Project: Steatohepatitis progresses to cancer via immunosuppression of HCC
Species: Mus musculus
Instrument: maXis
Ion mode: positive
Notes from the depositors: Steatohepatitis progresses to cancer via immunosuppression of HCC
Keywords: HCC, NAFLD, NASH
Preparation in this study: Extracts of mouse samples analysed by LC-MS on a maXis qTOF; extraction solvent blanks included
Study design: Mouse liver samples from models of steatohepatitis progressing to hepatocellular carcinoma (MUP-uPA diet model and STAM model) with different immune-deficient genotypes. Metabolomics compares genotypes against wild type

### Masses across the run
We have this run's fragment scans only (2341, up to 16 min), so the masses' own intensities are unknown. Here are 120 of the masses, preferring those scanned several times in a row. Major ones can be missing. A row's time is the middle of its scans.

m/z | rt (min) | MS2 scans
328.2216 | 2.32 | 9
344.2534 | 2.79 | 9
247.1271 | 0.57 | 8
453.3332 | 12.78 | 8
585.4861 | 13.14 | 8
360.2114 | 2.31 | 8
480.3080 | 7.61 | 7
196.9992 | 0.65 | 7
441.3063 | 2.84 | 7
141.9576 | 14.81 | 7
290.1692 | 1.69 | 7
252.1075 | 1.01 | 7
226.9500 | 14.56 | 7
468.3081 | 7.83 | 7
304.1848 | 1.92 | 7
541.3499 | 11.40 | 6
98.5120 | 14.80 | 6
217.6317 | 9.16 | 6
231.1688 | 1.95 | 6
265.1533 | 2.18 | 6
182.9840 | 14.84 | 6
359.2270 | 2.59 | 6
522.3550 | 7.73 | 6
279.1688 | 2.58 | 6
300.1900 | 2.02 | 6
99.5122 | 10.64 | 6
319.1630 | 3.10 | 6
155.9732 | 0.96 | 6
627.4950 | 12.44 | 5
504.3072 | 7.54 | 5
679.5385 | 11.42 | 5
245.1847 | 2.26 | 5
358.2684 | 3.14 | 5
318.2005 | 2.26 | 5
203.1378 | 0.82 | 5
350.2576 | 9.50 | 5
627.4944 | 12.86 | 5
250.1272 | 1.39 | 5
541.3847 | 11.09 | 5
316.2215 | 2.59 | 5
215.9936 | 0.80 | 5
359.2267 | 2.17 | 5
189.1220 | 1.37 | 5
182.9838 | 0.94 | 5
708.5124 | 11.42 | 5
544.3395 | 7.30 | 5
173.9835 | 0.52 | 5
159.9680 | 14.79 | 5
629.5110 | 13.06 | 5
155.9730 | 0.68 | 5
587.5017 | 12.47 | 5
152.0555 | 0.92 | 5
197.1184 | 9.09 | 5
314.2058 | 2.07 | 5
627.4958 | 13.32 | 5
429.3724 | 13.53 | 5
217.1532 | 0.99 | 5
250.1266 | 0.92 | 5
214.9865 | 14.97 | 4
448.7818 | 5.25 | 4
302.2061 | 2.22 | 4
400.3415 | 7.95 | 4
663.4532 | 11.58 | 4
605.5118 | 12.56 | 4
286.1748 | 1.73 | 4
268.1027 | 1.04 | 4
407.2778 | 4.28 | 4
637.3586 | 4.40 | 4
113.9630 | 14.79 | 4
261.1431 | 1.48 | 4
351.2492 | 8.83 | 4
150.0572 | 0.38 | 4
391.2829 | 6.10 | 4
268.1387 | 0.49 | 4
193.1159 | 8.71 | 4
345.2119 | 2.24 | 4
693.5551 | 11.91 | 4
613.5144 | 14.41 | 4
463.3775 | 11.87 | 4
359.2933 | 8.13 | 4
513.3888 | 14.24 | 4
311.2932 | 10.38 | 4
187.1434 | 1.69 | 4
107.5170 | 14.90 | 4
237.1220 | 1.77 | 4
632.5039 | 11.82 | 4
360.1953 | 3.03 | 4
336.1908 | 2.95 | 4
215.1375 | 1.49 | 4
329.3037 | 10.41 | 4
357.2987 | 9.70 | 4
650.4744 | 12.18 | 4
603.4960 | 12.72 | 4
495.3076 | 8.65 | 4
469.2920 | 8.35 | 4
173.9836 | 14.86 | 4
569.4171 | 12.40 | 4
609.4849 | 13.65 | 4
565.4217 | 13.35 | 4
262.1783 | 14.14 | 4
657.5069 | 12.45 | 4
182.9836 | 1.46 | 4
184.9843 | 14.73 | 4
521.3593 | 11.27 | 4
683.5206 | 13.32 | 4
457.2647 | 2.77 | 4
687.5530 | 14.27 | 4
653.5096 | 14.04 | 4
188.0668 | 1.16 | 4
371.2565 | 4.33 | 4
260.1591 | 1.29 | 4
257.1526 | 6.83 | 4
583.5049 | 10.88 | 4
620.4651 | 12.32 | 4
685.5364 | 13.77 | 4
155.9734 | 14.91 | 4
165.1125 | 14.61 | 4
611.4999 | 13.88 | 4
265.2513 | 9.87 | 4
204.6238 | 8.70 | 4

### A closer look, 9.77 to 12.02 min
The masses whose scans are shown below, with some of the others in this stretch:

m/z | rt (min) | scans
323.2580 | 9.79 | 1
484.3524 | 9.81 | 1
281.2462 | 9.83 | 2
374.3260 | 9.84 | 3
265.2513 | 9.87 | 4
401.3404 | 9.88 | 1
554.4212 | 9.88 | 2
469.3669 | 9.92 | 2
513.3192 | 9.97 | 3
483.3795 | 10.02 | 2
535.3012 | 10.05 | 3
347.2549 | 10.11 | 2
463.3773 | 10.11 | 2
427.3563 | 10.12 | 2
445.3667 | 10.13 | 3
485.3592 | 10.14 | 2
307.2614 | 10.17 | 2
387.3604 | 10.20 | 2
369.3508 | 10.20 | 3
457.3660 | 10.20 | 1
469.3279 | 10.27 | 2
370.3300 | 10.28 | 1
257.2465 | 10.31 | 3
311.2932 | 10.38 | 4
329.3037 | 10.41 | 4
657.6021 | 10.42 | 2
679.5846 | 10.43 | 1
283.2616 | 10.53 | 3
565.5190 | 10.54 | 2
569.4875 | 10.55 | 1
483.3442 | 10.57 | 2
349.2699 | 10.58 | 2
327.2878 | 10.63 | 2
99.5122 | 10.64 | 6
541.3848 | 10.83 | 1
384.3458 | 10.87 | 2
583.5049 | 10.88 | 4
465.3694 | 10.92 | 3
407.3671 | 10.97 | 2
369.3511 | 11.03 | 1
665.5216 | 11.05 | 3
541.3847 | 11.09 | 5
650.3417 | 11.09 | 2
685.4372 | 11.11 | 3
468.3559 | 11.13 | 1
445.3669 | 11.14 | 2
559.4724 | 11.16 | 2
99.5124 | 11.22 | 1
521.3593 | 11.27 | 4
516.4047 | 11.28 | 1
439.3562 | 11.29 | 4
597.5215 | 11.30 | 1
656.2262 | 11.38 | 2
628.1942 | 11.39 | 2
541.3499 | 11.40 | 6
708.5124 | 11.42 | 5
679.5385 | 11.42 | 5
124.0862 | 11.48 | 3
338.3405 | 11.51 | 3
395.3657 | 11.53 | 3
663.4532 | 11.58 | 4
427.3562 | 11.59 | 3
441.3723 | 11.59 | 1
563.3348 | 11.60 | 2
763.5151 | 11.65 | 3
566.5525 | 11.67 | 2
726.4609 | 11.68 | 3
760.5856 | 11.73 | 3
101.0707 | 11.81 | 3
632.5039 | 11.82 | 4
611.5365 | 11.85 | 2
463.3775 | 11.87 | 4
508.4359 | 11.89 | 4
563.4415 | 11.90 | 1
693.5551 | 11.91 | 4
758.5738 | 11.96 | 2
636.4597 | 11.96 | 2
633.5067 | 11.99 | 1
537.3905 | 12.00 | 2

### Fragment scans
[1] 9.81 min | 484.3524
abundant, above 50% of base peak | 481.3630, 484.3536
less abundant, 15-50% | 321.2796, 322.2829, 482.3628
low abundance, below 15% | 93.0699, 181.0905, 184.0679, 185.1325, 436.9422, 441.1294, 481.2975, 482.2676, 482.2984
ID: Fragments with one fitting formula: 93.0699 C7H9+.

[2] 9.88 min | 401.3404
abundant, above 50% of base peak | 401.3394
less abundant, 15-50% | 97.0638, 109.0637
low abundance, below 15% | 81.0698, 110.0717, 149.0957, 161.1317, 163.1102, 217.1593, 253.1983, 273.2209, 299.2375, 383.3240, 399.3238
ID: Composition C27H45O2+; not identified further. Likely class: Steroids and steroid derivatives.
Candidates for C27H44O2 [M+H]+, with the chance of each: CC(C)CC(O)CC(C)C1CCC2C3CCC4=CC(=O)CCC4(C)C3CCC12C 0.05 | CCC(CCC(C)(C)O)C1CCC2C3CCC4=CC(=O)CCC4(C)C3CCC12C 0.04 | COC(CCCC(C)C)C1CCC2C3CCC4=CC(=O)CCC4(C)C3CCC12C 0.03 | other 0.88
Annotated peaks: m/z 401.3394 precursor | m/z 299.2375 C21H31O+ | m/z 273.2209 C19H29O+ | m/z 217.1593 C15H21O+ | m/z 163.1102 C11H15O+ | m/z 161.1317 C12H17+ | m/z 149.0957 C10H13O+ | m/z 109.0637 C7H9O+ | m/z 97.0638 C6H9O+ | m/z 81.0698 C6H9+

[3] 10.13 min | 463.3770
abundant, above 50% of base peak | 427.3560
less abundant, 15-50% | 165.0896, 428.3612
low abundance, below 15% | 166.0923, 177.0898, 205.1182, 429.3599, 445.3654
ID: Composition C29H51O4+; not identified further. Likely class: Prenol lipids.
Annotated peaks: m/z 445.3654 C29H49O3+ loss of H2O | m/z 427.3560 C29H47O2+ loss of 2 H2O | m/z 177.0898 C11H13O2+ | m/z 165.0896 C10H13O2+

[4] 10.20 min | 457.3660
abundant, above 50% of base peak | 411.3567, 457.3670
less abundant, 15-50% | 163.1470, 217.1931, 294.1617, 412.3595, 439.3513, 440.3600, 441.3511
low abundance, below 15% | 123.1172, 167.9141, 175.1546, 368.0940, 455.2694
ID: Composition C30H49O3+; not identified further.

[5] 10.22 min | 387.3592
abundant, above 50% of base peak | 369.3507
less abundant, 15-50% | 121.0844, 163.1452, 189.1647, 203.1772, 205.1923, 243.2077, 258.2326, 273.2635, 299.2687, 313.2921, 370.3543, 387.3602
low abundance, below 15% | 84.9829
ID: Tentative composition C27H47O+. Likely class: Steroids and steroid derivatives.
Candidates for C27H46O [M+H]+, with the chance of each: 5alpha-cholest-7-en-3beta-ol, CC(C)CCCC(C)C1CCC2C3=CCC4CC(O)CCC4(C)C3CCC21C 0.07 | 5alpha-cholest-24-en-3beta-ol, CC(C)=CCCC(C)C1CCC2C3CCC4CC(O)CCC4(C)C3CCC12C 0.05 | Doristerol, CC(C)CCCC(C)C1CCC2=C3CCC4CC(O)CCC4(C)C3CCC21C 0.04 | other 0.84
Annotated peaks: m/z 387.3602 precursor | m/z 369.3507 C27H45+ loss of H2O | m/z 299.2687 C22H35+ loss of C5H12O | m/z 243.2077 C18H27+ | m/z 205.1923 C15H25+ | m/z 203.1772 C15H23+ | m/z 189.1647 C14H21+

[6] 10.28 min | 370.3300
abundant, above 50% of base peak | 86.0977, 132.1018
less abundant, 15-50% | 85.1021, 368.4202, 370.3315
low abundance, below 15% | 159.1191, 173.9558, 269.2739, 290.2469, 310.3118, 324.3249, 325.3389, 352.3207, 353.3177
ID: Composition C22H44NO3+; not identified further.
Annotated peaks: m/z 370.3315 precursor | m/z 352.3207 C22H42NO2+ loss of H2O | m/z 324.3249 C21H42NO+ loss of CH2O2 | m/z 310.3118 C20H40NO+ loss of C2H4O2 | m/z 290.2469 C19H32NO+ | m/z 132.1018 C6H14NO2+ | m/z 86.0977 C5H12N+ | m/z 85.1021 C6H13+

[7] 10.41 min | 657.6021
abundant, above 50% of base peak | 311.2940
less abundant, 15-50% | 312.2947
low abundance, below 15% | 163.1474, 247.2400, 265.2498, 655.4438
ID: Composition C40H81O6+; not identified further. Likely class: Fatty Acyls.
Annotated peaks: m/z 311.2940 C20H39O2+ | m/z 265.2498 C18H33O+ | m/z 247.2400 C18H31+ | m/z 163.1474 C12H19+

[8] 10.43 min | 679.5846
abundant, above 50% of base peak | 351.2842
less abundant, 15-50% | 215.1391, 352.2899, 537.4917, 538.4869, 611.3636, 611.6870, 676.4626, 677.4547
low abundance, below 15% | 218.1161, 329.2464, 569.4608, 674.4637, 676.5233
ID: Tentative composition C40H80NaO6+. A better scan would help confirm this.

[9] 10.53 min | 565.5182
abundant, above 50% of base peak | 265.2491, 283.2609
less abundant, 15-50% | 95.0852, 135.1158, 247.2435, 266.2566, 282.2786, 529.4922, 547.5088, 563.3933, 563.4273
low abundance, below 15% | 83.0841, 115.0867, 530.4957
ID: Composition C36H69O4+; not identified further.
Annotated peaks: m/z 547.5088 C36H67O3+ loss of H2O | m/z 529.4922 C36H65O2+ loss of 2 H2O | m/z 283.2609 C18H35O2+ | m/z 265.2491 C18H33O+ | m/z 247.2435 C18H31+ | m/z 135.1158 C10H15+ | m/z 95.0852 C7H11+ | m/z 83.0841 C6H11+

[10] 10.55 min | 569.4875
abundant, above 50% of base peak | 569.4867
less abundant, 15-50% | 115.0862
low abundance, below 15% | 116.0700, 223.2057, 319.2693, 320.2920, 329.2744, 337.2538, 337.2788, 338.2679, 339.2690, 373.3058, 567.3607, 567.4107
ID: Tentative composition C33H65N2O5+.
Candidates for C33H64N2O5 [M+H]+, with the chance of each: 5-amino-2-(7-octadecanoyloxydecanoylamino)pentanoic acid, CCCCCCCCCCCCCCCCCC(=O)OC(CCC)CCCCCC(=O)NC(CCCN)C(=O)O 0.05 | NAOrn 13:0/15:0, CCCCCCCCCCCCC(=O)OC(CCCCCCC)CCCCCCC(=O)NC(CCCN)C(=O)O 0.04 | 5-amino-2-(9-undecanoyloxyheptadecanoylamino)pentanoic acid, CCCCCCCCCCC(=O)OC(CCCCCCCC)CCCCCCCC(=O)NC(CCCN)C(=O)O 0.03 | 5-amino-2-(9-decanoyloxyoctadecanoylamino)pentanoic acid, CCCCCCCCCC(=O)OC(CCCCCCCCC)CCCCCCCC(=O)NC(CCCN)C(=O)O 0.03 | other 0.85
Annotated peaks: m/z 569.4867 precursor | m/z 373.3058 C20H41N2O4+ | m/z 338.2679 C20H36NO3+ | m/z 329.2744 C18H37N2O3+ | m/z 320.2920 C21H38NO+ | m/z 223.2057 C15H27O+ | m/z 116.0700 C5H10NO2+ | m/z 115.0862 C5H11N2O+

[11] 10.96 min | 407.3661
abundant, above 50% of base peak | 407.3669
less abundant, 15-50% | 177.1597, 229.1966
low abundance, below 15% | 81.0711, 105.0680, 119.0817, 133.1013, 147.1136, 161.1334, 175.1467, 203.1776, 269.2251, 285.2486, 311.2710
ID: Composition C30H47+; not identified further. Another ion of the same compound would help confirm this.

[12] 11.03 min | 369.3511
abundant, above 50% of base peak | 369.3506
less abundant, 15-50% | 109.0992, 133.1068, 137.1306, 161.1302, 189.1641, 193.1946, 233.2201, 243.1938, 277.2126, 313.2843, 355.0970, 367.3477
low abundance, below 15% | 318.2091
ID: Tentative composition C27H45+. The call may need more than this one scan. Some main peaks are unassigned, so the spectrum may be mixed.

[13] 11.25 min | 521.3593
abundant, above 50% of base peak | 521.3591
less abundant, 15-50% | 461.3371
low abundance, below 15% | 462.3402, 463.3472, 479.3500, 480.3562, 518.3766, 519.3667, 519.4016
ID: Ion C32H50NaO4+, likely [M+Na]+ of C32H50O4; structure open.
Annotated peaks: m/z 521.3591 precursor | m/z 463.3472 C30H48NaO2+ loss of C2H2O2 | m/z 461.3371 C30H46NaO2+ loss of C2H4O2

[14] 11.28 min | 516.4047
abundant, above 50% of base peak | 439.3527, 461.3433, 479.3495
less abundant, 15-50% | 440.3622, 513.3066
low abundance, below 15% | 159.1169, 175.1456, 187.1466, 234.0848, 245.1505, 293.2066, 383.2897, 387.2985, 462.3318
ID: Elutes with scan 13, and the two masses fit one molecule, C32H50O4, as [M+Na]+ there and [M+NH4]+ here. The ion is then C32H54NO4+.
Annotated peaks: m/z 439.3527 C30H47O2+ loss of C2H7NO2 | m/z 387.2985 C29H39+ | m/z 383.2897 C26H39O2+ | m/z 293.2066 C18H29O3+ | m/z 245.1505 C16H21O2+ | m/z 187.1466 C14H19+ | m/z 175.1456 C13H19+ | m/z 159.1169 C12H15+

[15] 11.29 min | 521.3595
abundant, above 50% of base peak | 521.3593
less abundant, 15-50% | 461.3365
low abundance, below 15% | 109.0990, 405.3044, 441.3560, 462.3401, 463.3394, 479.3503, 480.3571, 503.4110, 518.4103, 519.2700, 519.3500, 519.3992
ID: Ion C32H50NaO4+, likely [M+Na]+ of C32H50O4; structure open. A better scan would help confirm this.
Annotated peaks: m/z 521.3593 precursor | m/z 461.3365 C30H46NaO2+ loss of C2H4O2

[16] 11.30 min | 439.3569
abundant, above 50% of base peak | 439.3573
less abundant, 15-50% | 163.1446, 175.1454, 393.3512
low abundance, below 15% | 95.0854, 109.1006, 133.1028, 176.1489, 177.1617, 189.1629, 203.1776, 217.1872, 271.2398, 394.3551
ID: Tentative composition C30H47O2+.
Annotated peaks: m/z 439.3573 precursor | m/z 393.3512 C29H45+ loss of CH2O2 | m/z 271.2398 C20H31+ | m/z 203.1776 C15H23+ | m/z 189.1629 C14H21+ | m/z 177.1617 C13H21+ | m/z 175.1454 C13H19+ | m/z 109.1006 C8H13+ | m/z 95.0854 C7H11+

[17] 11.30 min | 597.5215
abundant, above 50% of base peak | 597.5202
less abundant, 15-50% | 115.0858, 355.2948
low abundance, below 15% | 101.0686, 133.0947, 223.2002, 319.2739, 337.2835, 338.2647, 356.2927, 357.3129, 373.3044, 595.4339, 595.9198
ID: Ion C35H69N2O5+, likely [M+H]+ of C35H68N2O5; structure open. Likely class: Carboxylic acids and derivatives.
Candidates for C35H68N2O5 [M+H]+, with the chance of each: CCCCCCCCCCCCCCC(=O)OC(CCCCCCC)CCCCCCC(=O)NC(CCCN)C(=O)O 0.20 | 5-amino-2-(9-undecanoyloxynonadecanoylamino)pentanoic acid, CCCCCCCCCCC(=O)OC(CCCCCCCCCC)CCCCCCCC(=O)NC(CCCN)C(=O)O 0.04 | 5-amino-2-(9-decanoyloxyicosanoylamino)pentanoic acid, CCCCCCCCCCCC(CCCCCCCC(=O)NC(CCCN)C(=O)O)OC(=O)CCCCCCCCC 0.04 | NAOrn 14:0/16:0, CCCCCCCCCCCCCC(=O)OC(CCCCCCCC)CCCCCCC(=O)NC(CCCN)C(=O)O 0.03 | other 0.69
Annotated peaks: m/z 597.5202 precursor | m/z 373.3044 C20H41N2O4+ | m/z 357.3129 C20H41N2O3+ | m/z 355.2948 C20H39N2O3+ | m/z 338.2647 C20H36NO3+ | m/z 337.2835 C20H37N2O2+ | m/z 319.2739 C20H35N2O+ | m/z 133.0947 C5H13N2O2+ | m/z 115.0858 C5H11N2O+ | m/z 101.0686 C4H9N2O+

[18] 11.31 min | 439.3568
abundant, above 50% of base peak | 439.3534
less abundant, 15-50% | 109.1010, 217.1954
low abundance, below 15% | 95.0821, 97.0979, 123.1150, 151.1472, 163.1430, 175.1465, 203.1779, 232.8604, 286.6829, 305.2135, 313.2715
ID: Tentative composition C30H47O2+.

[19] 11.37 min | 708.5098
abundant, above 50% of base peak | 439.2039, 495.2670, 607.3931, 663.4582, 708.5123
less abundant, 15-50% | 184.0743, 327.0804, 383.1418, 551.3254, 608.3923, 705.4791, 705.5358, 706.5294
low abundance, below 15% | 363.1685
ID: Tentative composition C37H75NO9P+. A better scan would help confirm this.
Candidates for C37H75NO9P [M]+, with the chance of each: CCCCCCCCCCCCCCCC(=O)OCC(COP(=O)(O)OCC[N+](C)(C)C)OC(=O)CCCCCCCCCCCOC 0.11 | other 0.89
Annotated peaks: m/z 708.5123 precursor | m/z 663.4582 C35H68O9P+ loss of C2H7N | m/z 608.3923 C30H59NO9P+ | m/z 607.3931 C31H60O9P+ | m/z 551.3254 C27H52O9P+ | m/z 495.2670 C23H44O9P+ | m/z 439.2039 C19H36O9P+

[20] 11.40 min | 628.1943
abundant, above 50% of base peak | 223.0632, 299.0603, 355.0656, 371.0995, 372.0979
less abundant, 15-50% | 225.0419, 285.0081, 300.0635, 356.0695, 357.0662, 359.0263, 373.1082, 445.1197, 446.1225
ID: Likely siloxane background ion.

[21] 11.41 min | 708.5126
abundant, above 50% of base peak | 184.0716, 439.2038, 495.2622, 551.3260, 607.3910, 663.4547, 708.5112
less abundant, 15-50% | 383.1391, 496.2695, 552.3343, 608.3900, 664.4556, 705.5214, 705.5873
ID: Tentative composition C37H75NO9P+. A better scan would help confirm this.
Candidates for C37H75NO9P [M]+, with the chance of each: CCCCCCCCCCCCCCCC(=O)OCC(COP(=O)(O)OCC[N+](C)(C)C)OC(=O)CCCCCCCCCCCOC 0.13 | other 0.87
Annotated peaks: m/z 708.5112 precursor | m/z 663.4547 C35H68O9P+ loss of C2H7N | m/z 608.3900 C30H59NO9P+ | m/z 607.3910 C31H60O9P+ | m/z 551.3260 C27H52O9P+ | m/z 496.2695 C22H43NO9P+ | m/z 439.2038 C19H36O9P+ | m/z 184.0716 C5H15NO4P+

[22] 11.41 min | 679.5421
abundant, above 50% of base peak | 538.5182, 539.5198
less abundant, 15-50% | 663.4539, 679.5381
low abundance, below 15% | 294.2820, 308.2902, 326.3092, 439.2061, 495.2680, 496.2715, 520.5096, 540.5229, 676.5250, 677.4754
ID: Probably PE-Cer 34:0;O3, C36H75N2O7P, as [M+H]+.
Annotated peaks: m/z 679.5381 precursor | m/z 538.5182 C34H68NO3+ | m/z 308.2902 C20H38NO+

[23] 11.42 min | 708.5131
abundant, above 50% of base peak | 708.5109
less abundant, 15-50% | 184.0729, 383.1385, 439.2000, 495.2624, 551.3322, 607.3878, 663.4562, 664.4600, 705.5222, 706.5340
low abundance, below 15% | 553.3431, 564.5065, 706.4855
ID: Tentative composition C37H75NO9P+. A better scan would help confirm this.
Candidates for C37H75NO9P [M]+, with the chance of each: CCCCCCCCCCCCCCCC(=O)OCC(COP(=O)(O)OCC[N+](C)(C)C)OC(=O)CCCCCCCCCCCOC 0.13 | other 0.87
Annotated peaks: m/z 708.5109 precursor | m/z 663.4562 C35H68O9P+ loss of C2H7N | m/z 607.3878 C31H60O9P+ | m/z 564.5065 C32H71NO4P+ | m/z 553.3431 C27H54O9P+ | m/z 551.3322 C27H52O9P+

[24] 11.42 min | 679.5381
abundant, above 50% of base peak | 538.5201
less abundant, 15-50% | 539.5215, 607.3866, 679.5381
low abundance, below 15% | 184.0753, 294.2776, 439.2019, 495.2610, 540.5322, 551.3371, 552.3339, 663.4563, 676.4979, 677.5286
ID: Tentative composition C36H76N2O7P+.
Annotated peaks: m/z 679.5381 precursor | m/z 540.5322 C34H70NO3+ | m/z 294.2776 C19H36NO+ | m/z 184.0753 C12H10NO+

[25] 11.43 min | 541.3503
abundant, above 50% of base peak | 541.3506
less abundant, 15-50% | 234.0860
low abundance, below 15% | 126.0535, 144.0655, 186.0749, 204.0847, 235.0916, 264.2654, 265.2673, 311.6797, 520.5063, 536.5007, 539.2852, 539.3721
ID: Unassigned.

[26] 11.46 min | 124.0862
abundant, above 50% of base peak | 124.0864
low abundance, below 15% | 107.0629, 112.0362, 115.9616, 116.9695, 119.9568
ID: Tentative composition C6H10N3+. A better scan would help confirm this.

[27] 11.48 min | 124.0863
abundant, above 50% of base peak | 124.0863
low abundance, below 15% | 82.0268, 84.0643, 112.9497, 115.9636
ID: Composition C6H10N3+; not identified further. A better scan would help confirm this.

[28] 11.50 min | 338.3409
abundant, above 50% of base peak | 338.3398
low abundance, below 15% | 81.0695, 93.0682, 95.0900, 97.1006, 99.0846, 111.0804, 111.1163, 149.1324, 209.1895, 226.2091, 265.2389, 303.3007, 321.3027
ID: Tentative composition C22H44NO+.

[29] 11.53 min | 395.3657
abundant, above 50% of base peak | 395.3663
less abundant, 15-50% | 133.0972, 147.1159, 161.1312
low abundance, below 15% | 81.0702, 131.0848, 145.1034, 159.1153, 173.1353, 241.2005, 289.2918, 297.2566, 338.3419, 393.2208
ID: Tentative composition C29H47+.

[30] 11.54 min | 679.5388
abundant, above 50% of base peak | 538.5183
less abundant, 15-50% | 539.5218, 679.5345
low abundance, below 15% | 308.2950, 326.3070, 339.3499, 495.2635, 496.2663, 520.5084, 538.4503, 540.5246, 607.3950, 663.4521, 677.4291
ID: Probably PE-Cer 34:0;O3, C36H75N2O7P, as [M+H]+.
Annotated peaks: m/z 679.5345 precursor | m/z 538.5183 C34H68NO3+ | m/z 520.5084 C34H66NO2+ | m/z 308.2950 C20H38NO+

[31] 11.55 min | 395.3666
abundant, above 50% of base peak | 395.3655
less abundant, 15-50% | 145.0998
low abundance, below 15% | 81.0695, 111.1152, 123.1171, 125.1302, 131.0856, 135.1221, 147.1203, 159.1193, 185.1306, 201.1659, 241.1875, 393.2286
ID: Tentative composition C29H47+.

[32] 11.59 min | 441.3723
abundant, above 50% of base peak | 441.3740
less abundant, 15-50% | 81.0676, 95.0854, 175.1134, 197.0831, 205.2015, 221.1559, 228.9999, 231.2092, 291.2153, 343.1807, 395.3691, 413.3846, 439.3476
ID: Tentative composition C30H49O2+. Some main peaks are unassigned, so the spectrum may be mixed.

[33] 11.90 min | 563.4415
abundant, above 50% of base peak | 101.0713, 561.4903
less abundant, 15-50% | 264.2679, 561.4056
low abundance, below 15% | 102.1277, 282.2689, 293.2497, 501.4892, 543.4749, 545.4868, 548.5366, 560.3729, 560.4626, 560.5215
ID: Fragments with one fitting formula: 102.1277 C6H16N+, 101.0713 C4H9N2O+.

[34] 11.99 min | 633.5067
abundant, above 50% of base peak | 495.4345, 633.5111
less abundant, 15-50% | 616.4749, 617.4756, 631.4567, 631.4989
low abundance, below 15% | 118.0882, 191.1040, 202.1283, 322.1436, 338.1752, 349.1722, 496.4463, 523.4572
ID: Losses from the precursor: NH3 to 616.4749. Formula candidates: C34H69N2O8+ 0.09.

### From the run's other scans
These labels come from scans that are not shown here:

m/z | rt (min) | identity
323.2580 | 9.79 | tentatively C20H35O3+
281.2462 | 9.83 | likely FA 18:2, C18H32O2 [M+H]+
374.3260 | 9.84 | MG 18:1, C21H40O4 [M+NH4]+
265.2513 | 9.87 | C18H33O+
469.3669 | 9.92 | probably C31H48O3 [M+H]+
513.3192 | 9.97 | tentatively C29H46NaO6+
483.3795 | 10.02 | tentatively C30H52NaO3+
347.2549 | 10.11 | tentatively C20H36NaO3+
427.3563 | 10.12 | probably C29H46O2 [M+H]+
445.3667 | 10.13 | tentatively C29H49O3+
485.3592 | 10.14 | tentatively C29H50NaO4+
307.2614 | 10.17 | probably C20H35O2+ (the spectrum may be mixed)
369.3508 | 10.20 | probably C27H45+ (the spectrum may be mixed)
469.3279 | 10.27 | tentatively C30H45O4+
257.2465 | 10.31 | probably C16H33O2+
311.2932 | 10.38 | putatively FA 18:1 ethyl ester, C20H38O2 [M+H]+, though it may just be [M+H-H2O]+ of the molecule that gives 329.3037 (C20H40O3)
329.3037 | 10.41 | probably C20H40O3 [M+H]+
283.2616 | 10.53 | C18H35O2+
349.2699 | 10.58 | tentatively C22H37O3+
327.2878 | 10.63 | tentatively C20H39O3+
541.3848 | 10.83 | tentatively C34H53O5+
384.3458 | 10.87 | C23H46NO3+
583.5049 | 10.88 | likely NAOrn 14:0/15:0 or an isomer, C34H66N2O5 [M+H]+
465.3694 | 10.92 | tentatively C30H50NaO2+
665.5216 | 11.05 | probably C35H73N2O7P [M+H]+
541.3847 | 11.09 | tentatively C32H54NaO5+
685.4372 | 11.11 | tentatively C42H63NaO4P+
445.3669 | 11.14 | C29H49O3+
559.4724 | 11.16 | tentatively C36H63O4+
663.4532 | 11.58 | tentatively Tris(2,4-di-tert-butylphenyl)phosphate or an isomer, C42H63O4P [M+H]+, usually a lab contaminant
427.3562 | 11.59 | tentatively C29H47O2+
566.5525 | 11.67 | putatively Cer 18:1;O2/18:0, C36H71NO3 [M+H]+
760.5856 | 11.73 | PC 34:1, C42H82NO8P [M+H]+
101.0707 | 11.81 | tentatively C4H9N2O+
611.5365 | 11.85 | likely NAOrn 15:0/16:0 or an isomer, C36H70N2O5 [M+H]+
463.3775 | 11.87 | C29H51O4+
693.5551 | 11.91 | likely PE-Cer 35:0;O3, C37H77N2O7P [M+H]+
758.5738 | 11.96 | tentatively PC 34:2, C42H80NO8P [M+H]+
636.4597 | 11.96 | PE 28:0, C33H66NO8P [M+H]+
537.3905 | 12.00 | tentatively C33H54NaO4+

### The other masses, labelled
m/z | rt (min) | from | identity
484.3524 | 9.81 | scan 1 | unknown
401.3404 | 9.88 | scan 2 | C27H45O2+
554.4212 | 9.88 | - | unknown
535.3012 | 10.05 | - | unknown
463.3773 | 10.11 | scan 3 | C29H51O4+
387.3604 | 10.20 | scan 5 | tentatively C27H47O+
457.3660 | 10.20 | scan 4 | probably C30H49O3+
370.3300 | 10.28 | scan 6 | C22H44NO3+
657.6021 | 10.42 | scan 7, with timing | probably [2M+H]+ of the molecule that gives 329.3037 (C20H40O3)
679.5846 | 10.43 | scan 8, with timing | probably [2M+Na]+ of the molecule that gives 329.3037 (C20H40O3)
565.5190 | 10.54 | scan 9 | C36H69O4+
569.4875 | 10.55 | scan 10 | tentatively C33H65N2O5+
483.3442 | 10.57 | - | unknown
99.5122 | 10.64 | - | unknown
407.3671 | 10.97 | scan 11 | probably C30H47+
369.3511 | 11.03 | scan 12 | tentatively C27H45+ (the spectrum may be mixed)
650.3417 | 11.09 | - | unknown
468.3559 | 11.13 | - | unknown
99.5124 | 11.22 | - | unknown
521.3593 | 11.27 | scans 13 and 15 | probably C32H50O4 [M+Na]+
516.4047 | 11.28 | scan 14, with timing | probably [M+NH4]+ of the molecule that gives 521.3593 (C32H50O4)
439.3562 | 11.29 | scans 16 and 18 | tentatively C30H47O2+
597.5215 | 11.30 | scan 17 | probably C35H68N2O5 [M+H]+
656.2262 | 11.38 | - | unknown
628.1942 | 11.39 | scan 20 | probably a siloxane background ion
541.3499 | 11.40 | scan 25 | unknown
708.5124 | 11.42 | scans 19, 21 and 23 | tentatively C37H75NO9P+
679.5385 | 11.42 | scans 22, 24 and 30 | likely PE-Cer 34:0;O3, C36H75N2O7P [M+H]+
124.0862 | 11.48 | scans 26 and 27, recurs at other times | tentatively C6H10N3+ (perhaps background, or a peak's tail)
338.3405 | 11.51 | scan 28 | tentatively C22H44NO+
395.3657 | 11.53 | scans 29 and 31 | tentatively C29H47+
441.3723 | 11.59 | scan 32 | tentatively C30H49O2+ (the spectrum may be mixed)
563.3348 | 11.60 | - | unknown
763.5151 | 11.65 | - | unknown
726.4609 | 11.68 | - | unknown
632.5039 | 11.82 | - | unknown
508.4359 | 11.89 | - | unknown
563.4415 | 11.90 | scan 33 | unknown
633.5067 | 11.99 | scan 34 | unknown

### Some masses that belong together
- At 10.41 min, 3 masses probably come from one molecule, C20H40O3: 329.3037 [M+H]+, 657.6021 [2M+H]+ and 679.5846 [2M+Na]+.
- At 11.27 min, 2 masses probably come from one molecule, C32H50O4: 521.3593 [M+Na]+ and 516.4047 [M+NH4]+.